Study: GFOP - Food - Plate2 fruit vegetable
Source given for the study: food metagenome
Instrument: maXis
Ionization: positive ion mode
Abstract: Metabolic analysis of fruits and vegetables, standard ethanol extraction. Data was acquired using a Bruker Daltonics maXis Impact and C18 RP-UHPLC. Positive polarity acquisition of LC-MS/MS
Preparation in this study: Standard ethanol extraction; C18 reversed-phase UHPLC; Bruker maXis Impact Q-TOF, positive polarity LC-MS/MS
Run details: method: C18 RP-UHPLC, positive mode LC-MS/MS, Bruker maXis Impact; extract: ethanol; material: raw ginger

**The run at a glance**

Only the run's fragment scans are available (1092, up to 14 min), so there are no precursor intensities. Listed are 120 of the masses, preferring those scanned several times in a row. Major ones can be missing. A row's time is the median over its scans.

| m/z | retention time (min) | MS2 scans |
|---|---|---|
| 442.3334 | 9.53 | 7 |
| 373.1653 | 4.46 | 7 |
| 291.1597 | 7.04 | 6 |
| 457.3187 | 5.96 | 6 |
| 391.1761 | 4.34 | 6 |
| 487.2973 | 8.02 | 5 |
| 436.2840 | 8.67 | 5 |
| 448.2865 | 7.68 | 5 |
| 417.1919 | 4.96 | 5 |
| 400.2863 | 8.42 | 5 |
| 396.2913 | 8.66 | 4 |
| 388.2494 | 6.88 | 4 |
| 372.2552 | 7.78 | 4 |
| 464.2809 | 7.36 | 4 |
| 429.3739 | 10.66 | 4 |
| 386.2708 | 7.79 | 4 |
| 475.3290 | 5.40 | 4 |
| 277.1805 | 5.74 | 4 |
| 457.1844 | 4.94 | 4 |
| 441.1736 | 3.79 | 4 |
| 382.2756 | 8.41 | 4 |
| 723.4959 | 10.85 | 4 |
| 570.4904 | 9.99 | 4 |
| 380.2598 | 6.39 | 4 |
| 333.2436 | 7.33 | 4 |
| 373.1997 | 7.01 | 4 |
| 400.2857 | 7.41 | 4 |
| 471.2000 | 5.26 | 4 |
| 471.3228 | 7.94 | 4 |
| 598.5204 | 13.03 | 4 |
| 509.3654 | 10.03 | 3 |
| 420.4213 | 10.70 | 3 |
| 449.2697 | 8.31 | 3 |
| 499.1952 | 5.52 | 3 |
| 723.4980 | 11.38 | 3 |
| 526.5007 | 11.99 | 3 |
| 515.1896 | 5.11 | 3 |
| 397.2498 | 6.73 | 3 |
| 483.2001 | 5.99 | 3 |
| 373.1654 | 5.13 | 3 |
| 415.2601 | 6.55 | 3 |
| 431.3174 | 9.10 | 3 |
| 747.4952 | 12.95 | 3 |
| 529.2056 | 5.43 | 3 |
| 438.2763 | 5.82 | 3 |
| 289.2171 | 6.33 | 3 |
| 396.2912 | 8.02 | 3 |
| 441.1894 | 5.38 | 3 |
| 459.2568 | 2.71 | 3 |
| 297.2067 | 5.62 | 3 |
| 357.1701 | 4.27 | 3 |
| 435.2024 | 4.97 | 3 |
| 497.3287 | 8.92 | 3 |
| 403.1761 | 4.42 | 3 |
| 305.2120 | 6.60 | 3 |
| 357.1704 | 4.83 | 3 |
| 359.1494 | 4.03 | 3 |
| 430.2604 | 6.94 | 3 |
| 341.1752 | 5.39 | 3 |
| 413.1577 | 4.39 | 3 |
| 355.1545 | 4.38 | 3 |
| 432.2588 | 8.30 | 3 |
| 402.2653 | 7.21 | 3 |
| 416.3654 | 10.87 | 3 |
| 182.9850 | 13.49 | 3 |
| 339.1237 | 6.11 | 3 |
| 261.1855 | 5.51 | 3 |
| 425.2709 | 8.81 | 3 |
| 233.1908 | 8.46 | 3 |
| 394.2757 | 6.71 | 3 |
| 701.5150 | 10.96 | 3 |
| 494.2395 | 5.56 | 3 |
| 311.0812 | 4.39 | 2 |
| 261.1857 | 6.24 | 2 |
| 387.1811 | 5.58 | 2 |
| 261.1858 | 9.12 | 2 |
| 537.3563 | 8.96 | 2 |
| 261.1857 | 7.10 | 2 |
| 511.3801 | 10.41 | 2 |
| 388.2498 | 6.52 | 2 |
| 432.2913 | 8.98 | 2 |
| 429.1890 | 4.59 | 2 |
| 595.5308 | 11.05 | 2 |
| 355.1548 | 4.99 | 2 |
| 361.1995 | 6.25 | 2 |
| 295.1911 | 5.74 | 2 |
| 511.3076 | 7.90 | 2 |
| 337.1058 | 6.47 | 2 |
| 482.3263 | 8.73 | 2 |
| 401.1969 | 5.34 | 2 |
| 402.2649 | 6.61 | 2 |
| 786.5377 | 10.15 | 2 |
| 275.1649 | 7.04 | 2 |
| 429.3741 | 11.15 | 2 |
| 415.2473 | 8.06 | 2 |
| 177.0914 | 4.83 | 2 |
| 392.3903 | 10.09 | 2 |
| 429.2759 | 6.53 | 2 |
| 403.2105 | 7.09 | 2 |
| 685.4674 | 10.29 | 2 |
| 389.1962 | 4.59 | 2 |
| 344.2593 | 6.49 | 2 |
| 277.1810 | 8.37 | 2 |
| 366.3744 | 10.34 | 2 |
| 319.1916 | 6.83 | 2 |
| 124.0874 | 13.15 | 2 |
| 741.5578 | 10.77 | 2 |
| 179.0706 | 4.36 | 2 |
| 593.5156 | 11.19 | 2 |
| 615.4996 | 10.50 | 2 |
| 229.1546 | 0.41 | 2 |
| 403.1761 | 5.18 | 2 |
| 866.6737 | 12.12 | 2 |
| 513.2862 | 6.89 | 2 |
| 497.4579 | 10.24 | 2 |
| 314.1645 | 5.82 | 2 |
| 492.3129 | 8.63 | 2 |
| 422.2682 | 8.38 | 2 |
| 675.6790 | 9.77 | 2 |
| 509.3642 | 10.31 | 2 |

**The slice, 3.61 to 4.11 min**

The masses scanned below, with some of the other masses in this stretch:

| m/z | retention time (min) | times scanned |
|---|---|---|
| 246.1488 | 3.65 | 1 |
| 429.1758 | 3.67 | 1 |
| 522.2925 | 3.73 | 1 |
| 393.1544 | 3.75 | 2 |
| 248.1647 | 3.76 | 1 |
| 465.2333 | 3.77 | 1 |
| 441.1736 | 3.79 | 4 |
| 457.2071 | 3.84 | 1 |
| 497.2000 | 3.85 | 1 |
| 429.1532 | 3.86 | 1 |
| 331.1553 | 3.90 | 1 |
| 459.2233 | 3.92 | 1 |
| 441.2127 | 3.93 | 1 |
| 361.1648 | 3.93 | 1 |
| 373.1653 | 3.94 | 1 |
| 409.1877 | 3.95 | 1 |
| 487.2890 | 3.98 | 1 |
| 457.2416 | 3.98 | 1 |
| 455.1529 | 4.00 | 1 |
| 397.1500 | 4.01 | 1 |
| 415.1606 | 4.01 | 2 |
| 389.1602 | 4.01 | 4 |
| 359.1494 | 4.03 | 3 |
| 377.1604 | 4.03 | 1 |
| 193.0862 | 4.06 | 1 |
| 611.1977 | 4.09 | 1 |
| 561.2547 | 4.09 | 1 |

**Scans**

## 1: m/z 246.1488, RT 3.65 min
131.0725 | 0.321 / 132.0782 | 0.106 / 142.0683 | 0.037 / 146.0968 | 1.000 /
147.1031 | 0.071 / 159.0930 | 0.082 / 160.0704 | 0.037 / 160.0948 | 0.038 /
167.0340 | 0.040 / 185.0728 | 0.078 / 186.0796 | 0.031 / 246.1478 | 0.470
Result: Best ion formula, uncertain: C15H20NO2+. Confidence 0.52.
Annotated peaks: 246.1478 precursor; 146.0968 C10H12N+; 131.0725 C9H9N+•

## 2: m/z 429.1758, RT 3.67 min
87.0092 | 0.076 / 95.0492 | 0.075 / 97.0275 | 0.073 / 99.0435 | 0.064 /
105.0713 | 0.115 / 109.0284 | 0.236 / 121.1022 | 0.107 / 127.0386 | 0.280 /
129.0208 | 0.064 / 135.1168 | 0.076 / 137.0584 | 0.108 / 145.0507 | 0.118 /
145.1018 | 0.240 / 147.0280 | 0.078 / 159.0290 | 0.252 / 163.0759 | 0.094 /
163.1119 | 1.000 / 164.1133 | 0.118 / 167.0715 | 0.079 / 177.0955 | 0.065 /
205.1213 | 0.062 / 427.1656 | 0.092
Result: C20H29O10+; most likely C20H28O10 as [M+H]+. No structure assigned. Confidence 0.72.
Annotated peaks: 167.0715 C9H11O3+; 163.1119 C11H15O+; 163.0759 C10H11O2+; 159.0290 C6H7O5+; 145.1018 C11H13+; 145.0507 C6H9O4+; 135.1168 C10H15+; 127.0386 C6H7O3+; 121.1022 C9H13+; 109.0284 C6H5O2+; 99.0435 C5H7O2+; 95.0492 C6H7O+

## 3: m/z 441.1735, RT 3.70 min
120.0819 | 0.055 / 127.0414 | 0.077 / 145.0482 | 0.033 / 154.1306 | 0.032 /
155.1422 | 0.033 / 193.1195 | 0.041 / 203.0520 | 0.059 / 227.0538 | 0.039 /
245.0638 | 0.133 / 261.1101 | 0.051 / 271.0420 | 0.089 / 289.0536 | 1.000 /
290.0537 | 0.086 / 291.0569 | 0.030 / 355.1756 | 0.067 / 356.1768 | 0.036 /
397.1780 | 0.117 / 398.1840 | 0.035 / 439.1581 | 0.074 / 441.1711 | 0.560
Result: No confident match or formula.

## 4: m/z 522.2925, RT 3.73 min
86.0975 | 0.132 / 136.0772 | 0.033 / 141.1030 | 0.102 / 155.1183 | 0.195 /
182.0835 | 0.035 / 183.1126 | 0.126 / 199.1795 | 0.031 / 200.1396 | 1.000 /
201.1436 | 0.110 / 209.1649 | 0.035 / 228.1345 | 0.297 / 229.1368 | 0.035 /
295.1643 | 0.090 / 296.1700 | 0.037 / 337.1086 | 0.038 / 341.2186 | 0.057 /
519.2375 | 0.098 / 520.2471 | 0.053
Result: By mass alone: 155.1183 C8H15N2O+, 141.1030 C7H13N2O+.

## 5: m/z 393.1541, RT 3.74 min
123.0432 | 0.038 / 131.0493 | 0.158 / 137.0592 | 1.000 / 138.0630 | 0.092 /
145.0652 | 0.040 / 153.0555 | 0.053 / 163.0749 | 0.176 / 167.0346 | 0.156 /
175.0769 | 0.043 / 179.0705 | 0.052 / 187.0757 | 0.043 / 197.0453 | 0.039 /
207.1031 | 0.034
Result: C20H25O8+; most likely C20H24O8 as [M+H]+. No structure assigned. Confidence 0.96.
Annotated peaks: 187.0757 C12H11O2+; 179.0705 C10H11O3+; 167.0346 C8H7O4+; 163.0749 C10H11O2+; 153.0555 C8H9O3+; 131.0493 C9H7O+

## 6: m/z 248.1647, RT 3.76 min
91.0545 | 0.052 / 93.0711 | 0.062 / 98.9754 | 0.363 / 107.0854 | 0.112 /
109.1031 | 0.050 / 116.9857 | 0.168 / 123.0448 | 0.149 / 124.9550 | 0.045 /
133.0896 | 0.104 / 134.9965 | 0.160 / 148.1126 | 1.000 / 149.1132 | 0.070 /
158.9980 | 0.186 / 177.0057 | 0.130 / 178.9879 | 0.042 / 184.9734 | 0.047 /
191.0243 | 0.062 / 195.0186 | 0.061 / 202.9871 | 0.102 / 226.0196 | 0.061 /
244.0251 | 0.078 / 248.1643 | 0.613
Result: C15H22NO2+; most likely C15H21NO2 as [M+H]+. No structure assigned. Confidence 0.77.
Annotated peaks: 248.1643 precursor; 148.1126 C10H14N+; 133.0896 C9H11N+•; 123.0448 C7H7O2+; 107.0854 C8H11+; 93.0711 C7H9+; 91.0545 C7H7+

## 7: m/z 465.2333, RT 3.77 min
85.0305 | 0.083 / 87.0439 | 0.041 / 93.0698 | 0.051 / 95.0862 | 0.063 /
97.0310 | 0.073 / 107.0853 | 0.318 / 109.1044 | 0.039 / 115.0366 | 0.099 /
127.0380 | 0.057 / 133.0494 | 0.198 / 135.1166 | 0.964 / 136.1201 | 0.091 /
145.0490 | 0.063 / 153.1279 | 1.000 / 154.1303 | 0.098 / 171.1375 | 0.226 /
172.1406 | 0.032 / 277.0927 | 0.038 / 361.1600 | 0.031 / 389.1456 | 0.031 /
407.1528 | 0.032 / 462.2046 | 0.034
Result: C21H37O11+; most likely C21H36O11 as [M+H]+. No structure assigned. Confidence 0.71.
Annotated peaks: 171.1375 C10H19O2+; 153.1279 C10H17O+; 145.0490 C6H9O4+; 135.1166 C10H15+; 133.0494 C5H9O4+; 107.0853 C8H11+; 95.0862 C7H11+; 93.0698 C7H9+; 87.0439 C4H7O2+

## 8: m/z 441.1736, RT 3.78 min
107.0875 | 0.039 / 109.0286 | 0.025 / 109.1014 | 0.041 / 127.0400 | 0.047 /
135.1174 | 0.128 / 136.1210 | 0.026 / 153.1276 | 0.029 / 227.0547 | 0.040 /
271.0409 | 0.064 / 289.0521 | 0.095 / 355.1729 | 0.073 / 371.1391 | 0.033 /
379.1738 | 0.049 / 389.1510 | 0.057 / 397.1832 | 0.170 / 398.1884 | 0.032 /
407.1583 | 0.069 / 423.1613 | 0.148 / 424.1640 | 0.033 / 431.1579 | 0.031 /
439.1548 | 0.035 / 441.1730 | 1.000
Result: Best ion formula, uncertain: C19H30NaO10+.

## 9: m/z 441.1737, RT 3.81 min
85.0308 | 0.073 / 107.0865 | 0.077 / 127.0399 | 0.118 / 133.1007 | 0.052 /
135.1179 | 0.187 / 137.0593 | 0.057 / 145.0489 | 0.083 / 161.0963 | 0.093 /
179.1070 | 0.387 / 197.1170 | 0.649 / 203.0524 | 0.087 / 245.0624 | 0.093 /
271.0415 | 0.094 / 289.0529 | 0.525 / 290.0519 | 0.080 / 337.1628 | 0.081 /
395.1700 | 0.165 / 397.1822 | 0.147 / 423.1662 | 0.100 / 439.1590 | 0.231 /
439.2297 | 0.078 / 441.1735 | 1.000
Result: Best ion formula, uncertain: C19H30NaO10+. Confidence 0.51.
Annotated peaks: 441.1735 precursor; 395.1700 C18H28NaO8+ (CH2O2 lost); 337.1628 C16H26NaO6+; 289.0529 C9H14NaO9+; 203.0524 C6H12NaO6+; 197.1170 C11H17O3+; 179.1070 C11H15O2+; 161.0963 C11H13O+; 135.1179 C10H15+; 133.1007 C10H13+; 127.0399 C6H7O3+; 107.0865 C8H11+

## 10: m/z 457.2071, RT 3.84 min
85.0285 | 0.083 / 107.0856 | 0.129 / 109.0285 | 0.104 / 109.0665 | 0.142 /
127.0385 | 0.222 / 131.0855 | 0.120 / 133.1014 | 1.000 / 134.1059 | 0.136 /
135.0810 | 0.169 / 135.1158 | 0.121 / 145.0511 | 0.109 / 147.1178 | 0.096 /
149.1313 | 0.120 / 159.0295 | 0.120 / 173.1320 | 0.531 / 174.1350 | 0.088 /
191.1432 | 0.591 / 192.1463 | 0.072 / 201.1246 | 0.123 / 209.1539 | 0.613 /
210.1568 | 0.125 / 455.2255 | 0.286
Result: C22H33O10+; most likely C22H32O10 as [M+H]+. No structure assigned. Confidence 0.82.
Chance of each structure for C22H32O10 [M+H]+: CC1=CC(=O)CC(C)(C)C1C=CC(C)OC1OC(COC(=O)CC(=O)O)C(O)C(O)C1O (in silico): 0.09; CC(=O)C=CC1=C(C)CC(OC2OC(COC(=O)CC(=O)O)C(O)C(O)C2O)CC1(C)C (in silico): 0.05; other: 0.86
Annotated peaks: 209.1539 C13H21O2+; 191.1432 C13H19O+; 173.1320 C13H17+; 159.0295 C6H7O5+; 147.1178 C11H15+; 135.0810 C9H11O+; 133.1014 C10H13+; 131.0855 C10H11+; 127.0385 C6H7O3+; 109.0285 C6H5O2+; 107.0856 C8H11+; 85.0285 C4H5O2+

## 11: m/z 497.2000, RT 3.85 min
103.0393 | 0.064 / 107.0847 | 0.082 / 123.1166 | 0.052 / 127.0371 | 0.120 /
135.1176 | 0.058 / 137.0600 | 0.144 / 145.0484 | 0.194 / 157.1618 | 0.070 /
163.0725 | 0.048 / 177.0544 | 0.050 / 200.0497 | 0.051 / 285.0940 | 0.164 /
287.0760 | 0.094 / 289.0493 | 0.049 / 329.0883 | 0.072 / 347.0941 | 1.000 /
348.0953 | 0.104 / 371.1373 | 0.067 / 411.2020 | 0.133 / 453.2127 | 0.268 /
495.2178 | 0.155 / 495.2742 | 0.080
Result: Best ion formula, uncertain: C22H34NaO11+.

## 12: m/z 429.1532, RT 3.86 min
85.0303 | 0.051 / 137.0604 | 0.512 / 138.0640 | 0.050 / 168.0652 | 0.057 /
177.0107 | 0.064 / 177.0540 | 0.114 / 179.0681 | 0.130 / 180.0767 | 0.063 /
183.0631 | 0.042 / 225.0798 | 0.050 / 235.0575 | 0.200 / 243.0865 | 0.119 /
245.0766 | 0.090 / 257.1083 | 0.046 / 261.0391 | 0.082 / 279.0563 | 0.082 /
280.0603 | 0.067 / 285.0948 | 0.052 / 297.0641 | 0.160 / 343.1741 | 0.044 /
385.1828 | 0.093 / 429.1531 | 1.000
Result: The ion is C21H26NaO8+. This ion alone may not settle the call. Confidence 0.93.
Annotated peaks: 429.1531 precursor; 285.0948 C11H18NaO7+; 261.0391 C13H9O6+; 243.0865 C11H15O6+; 235.0575 C10H12NaO5+; 183.0631 C7H12NaO4+; 179.0681 C8H12NaO3+

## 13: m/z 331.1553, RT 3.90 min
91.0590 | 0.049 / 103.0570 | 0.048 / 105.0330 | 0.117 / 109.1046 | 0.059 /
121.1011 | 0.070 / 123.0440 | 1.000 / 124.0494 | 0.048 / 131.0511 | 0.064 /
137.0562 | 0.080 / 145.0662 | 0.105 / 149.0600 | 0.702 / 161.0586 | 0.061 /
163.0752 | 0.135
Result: C19H23O5+; most likely C19H22O5 as [M+H]+. No structure assigned. Confidence 0.81.
Annotated peaks: 163.0752 C10H11O2+; 149.0600 C9H9O2+; 145.0662 C10H9O+; 123.0440 C7H7O2+; 121.1011 C9H13+; 105.0330 C7H5O+

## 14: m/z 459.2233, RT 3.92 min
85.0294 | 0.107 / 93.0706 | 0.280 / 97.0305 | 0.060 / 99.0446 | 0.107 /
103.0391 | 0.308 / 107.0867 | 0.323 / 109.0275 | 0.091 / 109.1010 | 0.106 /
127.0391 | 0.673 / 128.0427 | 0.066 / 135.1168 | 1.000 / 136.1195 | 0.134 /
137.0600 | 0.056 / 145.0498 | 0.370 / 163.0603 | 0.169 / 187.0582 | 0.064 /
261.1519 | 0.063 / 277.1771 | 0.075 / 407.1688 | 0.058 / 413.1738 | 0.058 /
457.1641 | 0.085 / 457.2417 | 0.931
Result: The ion is C22H35O10+. Confidence 0.99.
Annotated peaks: 163.0603 C6H11O5+; 145.0498 C6H9O4+; 135.1168 C10H15+; 127.0391 C6H7O3+; 109.1010 C8H13+; 107.0867 C8H11+; 103.0391 C4H7O3+; 99.0446 C5H7O2+; 93.0706 C7H9+; 85.0294 C4H5O2+

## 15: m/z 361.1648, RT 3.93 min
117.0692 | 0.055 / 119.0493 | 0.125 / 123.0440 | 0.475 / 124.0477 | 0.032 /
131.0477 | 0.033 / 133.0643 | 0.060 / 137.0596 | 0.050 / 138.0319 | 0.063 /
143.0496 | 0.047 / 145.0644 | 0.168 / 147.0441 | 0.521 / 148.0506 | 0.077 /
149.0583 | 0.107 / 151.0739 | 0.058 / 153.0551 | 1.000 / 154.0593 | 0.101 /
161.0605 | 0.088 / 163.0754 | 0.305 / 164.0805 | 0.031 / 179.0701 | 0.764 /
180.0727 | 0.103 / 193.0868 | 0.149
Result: The ion is C20H25O6+. Confidence 1.00.
Annotated peaks: 193.0868 C11H13O3+; 179.0701 C10H11O3+; 163.0754 C10H11O2+; 161.0605 C10H9O2+; 153.0551 C8H9O3+; 147.0441 C9H7O2+; 145.0644 C10H9O+; 143.0496 C10H7O+; 133.0643 C9H9O+; 123.0440 C7H7O2+; 119.0493 C8H7O+; 117.0692 C9H9+

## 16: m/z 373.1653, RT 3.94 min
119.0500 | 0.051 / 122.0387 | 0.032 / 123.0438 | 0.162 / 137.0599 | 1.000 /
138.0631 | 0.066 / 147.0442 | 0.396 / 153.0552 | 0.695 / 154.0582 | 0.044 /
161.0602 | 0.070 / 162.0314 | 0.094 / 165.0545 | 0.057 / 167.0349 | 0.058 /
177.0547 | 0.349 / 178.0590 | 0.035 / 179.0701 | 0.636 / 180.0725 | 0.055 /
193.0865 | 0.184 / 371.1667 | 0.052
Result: The ion is C21H25O6+. Confidence 0.99. Likely class: Diarylheptanoids.
Annotated peaks: 193.0865 C11H13O3+; 179.0701 C10H11O3+; 177.0547 C10H9O3+; 167.0349 C8H7O4+; 165.0545 C9H9O3+; 161.0602 C10H9O2+; 153.0552 C8H9O3+; 147.0442 C9H7O2+; 123.0438 C7H7O2+; 119.0500 C8H7O+

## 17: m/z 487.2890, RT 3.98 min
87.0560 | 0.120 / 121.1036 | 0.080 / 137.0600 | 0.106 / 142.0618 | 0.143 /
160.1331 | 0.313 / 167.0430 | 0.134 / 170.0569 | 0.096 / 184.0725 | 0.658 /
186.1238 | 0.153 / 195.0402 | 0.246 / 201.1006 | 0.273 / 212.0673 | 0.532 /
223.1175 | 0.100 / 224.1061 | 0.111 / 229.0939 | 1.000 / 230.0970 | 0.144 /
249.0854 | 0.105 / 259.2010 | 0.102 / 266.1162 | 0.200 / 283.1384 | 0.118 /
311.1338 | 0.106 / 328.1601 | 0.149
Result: By mass alone: 87.0560 C3H7N2O+.

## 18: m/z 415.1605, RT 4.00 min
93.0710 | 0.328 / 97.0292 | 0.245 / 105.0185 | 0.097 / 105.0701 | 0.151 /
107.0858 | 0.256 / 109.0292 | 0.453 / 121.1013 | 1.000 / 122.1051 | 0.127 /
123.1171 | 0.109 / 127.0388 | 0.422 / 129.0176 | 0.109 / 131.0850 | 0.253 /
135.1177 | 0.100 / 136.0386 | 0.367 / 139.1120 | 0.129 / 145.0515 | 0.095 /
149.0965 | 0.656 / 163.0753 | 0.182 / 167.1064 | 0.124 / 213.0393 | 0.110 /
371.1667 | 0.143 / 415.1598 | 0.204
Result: The ion is C19H27O10+. Confidence 0.99.
Annotated peaks: 415.1598 precursor; 213.0393 C9H9O6+; 167.1064 C10H15O2+; 163.0753 C10H11O2+; 149.0965 C10H13O+; 139.1120 C9H15O+; 135.1177 C10H15+; 131.0850 C10H11+; 127.0388 C6H7O3+; 123.1171 C9H15+; 121.1013 C9H13+; 109.0292 C6H5O2+; 107.0858 C8H11+; 105.0701 C8H9+; 105.0185 C3H5O4+; 97.0292 C5H5O2+; 93.0710 C7H9+

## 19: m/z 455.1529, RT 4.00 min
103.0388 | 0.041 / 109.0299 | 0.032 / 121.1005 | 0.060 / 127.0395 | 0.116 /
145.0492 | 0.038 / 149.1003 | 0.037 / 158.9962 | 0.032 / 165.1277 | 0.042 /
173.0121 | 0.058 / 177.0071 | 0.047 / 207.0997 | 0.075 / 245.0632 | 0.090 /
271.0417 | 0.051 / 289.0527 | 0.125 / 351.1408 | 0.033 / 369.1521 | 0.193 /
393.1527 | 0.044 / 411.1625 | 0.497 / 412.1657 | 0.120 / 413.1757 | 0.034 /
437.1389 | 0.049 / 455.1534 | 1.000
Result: C19H28NaO11+; most likely C19H28O11 as [M+Na]+. No structure assigned. Confidence 0.72.
Annotated peaks: 455.1534 precursor; 411.1625 C18H28NaO9+ (CO2 lost); 393.1527 C18H26NaO8+ (CH2O3 lost); 369.1521 C16H26NaO8+ (C3H2O3 lost); 351.1408 C16H24NaO7+; 289.0527 C9H14NaO9+; 245.0632 C8H14NaO7+; 207.0997 C10H16NaO3+; 165.1277 C11H17O+; 145.0492 C6H9O4+; 127.0395 C6H7O3+; 103.0388 C4H7O3+

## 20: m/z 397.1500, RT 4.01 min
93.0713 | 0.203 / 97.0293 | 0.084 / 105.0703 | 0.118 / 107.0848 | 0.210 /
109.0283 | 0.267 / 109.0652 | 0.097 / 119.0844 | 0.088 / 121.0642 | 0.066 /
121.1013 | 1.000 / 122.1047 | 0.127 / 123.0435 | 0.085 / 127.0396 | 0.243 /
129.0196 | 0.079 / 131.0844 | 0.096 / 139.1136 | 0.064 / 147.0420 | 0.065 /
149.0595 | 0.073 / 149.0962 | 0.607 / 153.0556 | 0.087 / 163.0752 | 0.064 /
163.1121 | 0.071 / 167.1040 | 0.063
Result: The ion is C19H25O9+. Confidence 0.95.
Annotated peaks: 163.1121 C11H15O+; 163.0752 C10H11O2+; 153.0556 C8H9O3+; 149.0962 C10H13O+; 149.0595 C9H9O2+; 127.0396 C6H7O3+; 123.0435 C7H7O2+; 121.1013 C9H13+; 121.0642 C8H9O+; 109.0652 C7H9O+; 109.0283 C6H5O2+; 105.0703 C8H9+; 97.0293 C5H5O2+

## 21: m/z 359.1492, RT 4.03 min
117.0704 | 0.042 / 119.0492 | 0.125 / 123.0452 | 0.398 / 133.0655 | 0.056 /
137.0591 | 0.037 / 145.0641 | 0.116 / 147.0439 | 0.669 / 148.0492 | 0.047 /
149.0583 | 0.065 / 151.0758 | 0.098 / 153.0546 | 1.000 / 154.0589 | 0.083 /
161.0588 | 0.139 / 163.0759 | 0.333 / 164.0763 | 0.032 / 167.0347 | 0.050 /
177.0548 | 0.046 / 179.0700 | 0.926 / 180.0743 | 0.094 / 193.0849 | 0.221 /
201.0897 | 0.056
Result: The ion is C20H23O6+. Confidence 1.00.
Annotated peaks: 179.0700 C10H11O3+; 177.0548 C10H9O3+; 167.0347 C8H7O4+; 163.0759 C10H11O2+; 153.0546 C8H9O3+; 151.0758 C9H11O2+; 147.0439 C9H7O2+; 133.0655 C9H9O+; 123.0452 C7H7O2+; 119.0492 C8H7O+; 117.0704 C9H9+

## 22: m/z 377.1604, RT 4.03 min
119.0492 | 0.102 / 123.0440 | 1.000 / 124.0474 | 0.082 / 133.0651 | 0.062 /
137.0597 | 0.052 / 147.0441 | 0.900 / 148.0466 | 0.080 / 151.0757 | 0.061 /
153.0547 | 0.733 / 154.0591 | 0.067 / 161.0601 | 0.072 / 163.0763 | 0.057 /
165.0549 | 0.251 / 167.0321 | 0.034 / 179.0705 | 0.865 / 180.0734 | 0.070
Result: C20H25O7+; most likely C20H24O7 as [M+H]+. No structure assigned. Confidence 1.00.
Chance of each structure for C20H24O7 [M+H]+: COc1cc(CCC(O)CC(=O)CCc2ccc(O)c(O)c2)cc(O)c1O (in silico): 0.16; other: 0.84
Annotated peaks: 179.0705 C10H11O3+; 165.0549 C9H9O3+; 163.0763 C10H11O2+; 161.0601 C10H9O2+; 153.0547 C8H9O3+; 151.0757 C9H11O2+; 147.0441 C9H7O2+; 133.0651 C9H9O+; 123.0440 C7H7O2+; 119.0492 C8H7O+

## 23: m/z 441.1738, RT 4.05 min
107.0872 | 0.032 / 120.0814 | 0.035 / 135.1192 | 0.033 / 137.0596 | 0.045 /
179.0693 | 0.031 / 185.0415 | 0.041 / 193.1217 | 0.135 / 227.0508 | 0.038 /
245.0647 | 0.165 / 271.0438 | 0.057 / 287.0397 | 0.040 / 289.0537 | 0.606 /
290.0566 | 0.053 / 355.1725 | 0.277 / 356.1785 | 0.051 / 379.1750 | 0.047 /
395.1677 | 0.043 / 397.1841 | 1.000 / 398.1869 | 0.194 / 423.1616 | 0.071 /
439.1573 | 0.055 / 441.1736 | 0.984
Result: C19H30NaO10+; most likely C19H30O10 as [M+Na]+. No structure assigned. Confidence 0.88.
Annotated peaks: 441.1736 precursor; 397.1841 C18H30NaO8+ (CO2 lost); 395.1677 C18H28NaO8+ (CH2O2 lost); 379.1750 C18H28NaO7+ (CH2O3 lost); 355.1725 C16H28NaO7+ (C3H2O3 lost); 289.0537 C9H14NaO9+; 271.0438 C9H12NaO8+; 245.0647 C8H14NaO7+

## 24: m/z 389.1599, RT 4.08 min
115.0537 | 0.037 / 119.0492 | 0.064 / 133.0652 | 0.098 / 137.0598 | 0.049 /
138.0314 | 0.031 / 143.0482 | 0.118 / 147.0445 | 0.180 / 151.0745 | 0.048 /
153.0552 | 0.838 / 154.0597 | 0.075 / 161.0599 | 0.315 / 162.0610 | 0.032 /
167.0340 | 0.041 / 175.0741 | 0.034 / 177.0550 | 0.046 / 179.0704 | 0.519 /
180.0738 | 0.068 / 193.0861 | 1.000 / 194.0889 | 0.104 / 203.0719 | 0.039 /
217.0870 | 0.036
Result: The ion is C21H25O7+. Confidence 1.00. Likely class: Diarylheptanoids.
Annotated peaks: 193.0861 C11H13O3+; 179.0704 C10H11O3+; 177.0550 C10H9O3+; 167.0340 C8H7O4+; 161.0599 C10H9O2+; 153.0552 C8H9O3+; 147.0445 C9H7O2+; 133.0652 C9H9O+; 119.0492 C8H7O+

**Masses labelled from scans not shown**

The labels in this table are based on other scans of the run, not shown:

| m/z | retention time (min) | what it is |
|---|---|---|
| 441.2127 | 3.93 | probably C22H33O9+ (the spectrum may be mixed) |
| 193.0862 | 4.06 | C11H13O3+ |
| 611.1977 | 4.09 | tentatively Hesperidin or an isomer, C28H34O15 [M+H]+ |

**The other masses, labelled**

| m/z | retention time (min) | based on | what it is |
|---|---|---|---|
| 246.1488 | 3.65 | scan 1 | tentatively C15H20NO2+ |
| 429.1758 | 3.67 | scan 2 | probably C20H28O10 [M+H]+ |
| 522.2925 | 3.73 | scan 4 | unlabelled |
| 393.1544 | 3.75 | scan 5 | probably C20H24O8 [M+H]+ |
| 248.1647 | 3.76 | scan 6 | probably C15H21NO2 [M+H]+ |
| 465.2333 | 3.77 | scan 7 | probably C21H36O11 [M+H]+ |
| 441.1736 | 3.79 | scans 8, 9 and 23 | probably C19H30O10 [M+Na]+ |
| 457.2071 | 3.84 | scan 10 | probably C22H32O10 [M+H]+ |
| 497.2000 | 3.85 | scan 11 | tentatively C22H34NaO11+ |
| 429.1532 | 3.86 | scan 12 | probably C21H26NaO8+ |
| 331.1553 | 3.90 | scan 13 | probably C19H22O5 [M+H]+ |
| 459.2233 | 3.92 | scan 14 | C22H35O10+ |
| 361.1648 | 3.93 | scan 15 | C20H25O6+ |
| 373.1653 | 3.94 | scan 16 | C21H25O6+ |
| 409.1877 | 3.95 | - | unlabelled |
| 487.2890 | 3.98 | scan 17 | unlabelled |
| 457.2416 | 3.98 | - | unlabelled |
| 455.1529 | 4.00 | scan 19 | probably C19H28O11 [M+Na]+ |
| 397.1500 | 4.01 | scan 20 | C19H25O9+ |
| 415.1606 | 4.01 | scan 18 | C19H27O10+ |
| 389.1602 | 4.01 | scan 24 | C21H25O7+ |
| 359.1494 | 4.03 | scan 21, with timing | probably [M+H-H2O]+ of the molecule that gives 377.1604 (C20H24O7) |
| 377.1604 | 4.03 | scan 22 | probably C20H24O7 [M+H]+ |
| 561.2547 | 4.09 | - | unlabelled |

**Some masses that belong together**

- At 4.03 min, 2 masses probably come from one molecule, C20H24O7: 377.1604 [M+H]+ and 359.1494 [M+H-H2O]+.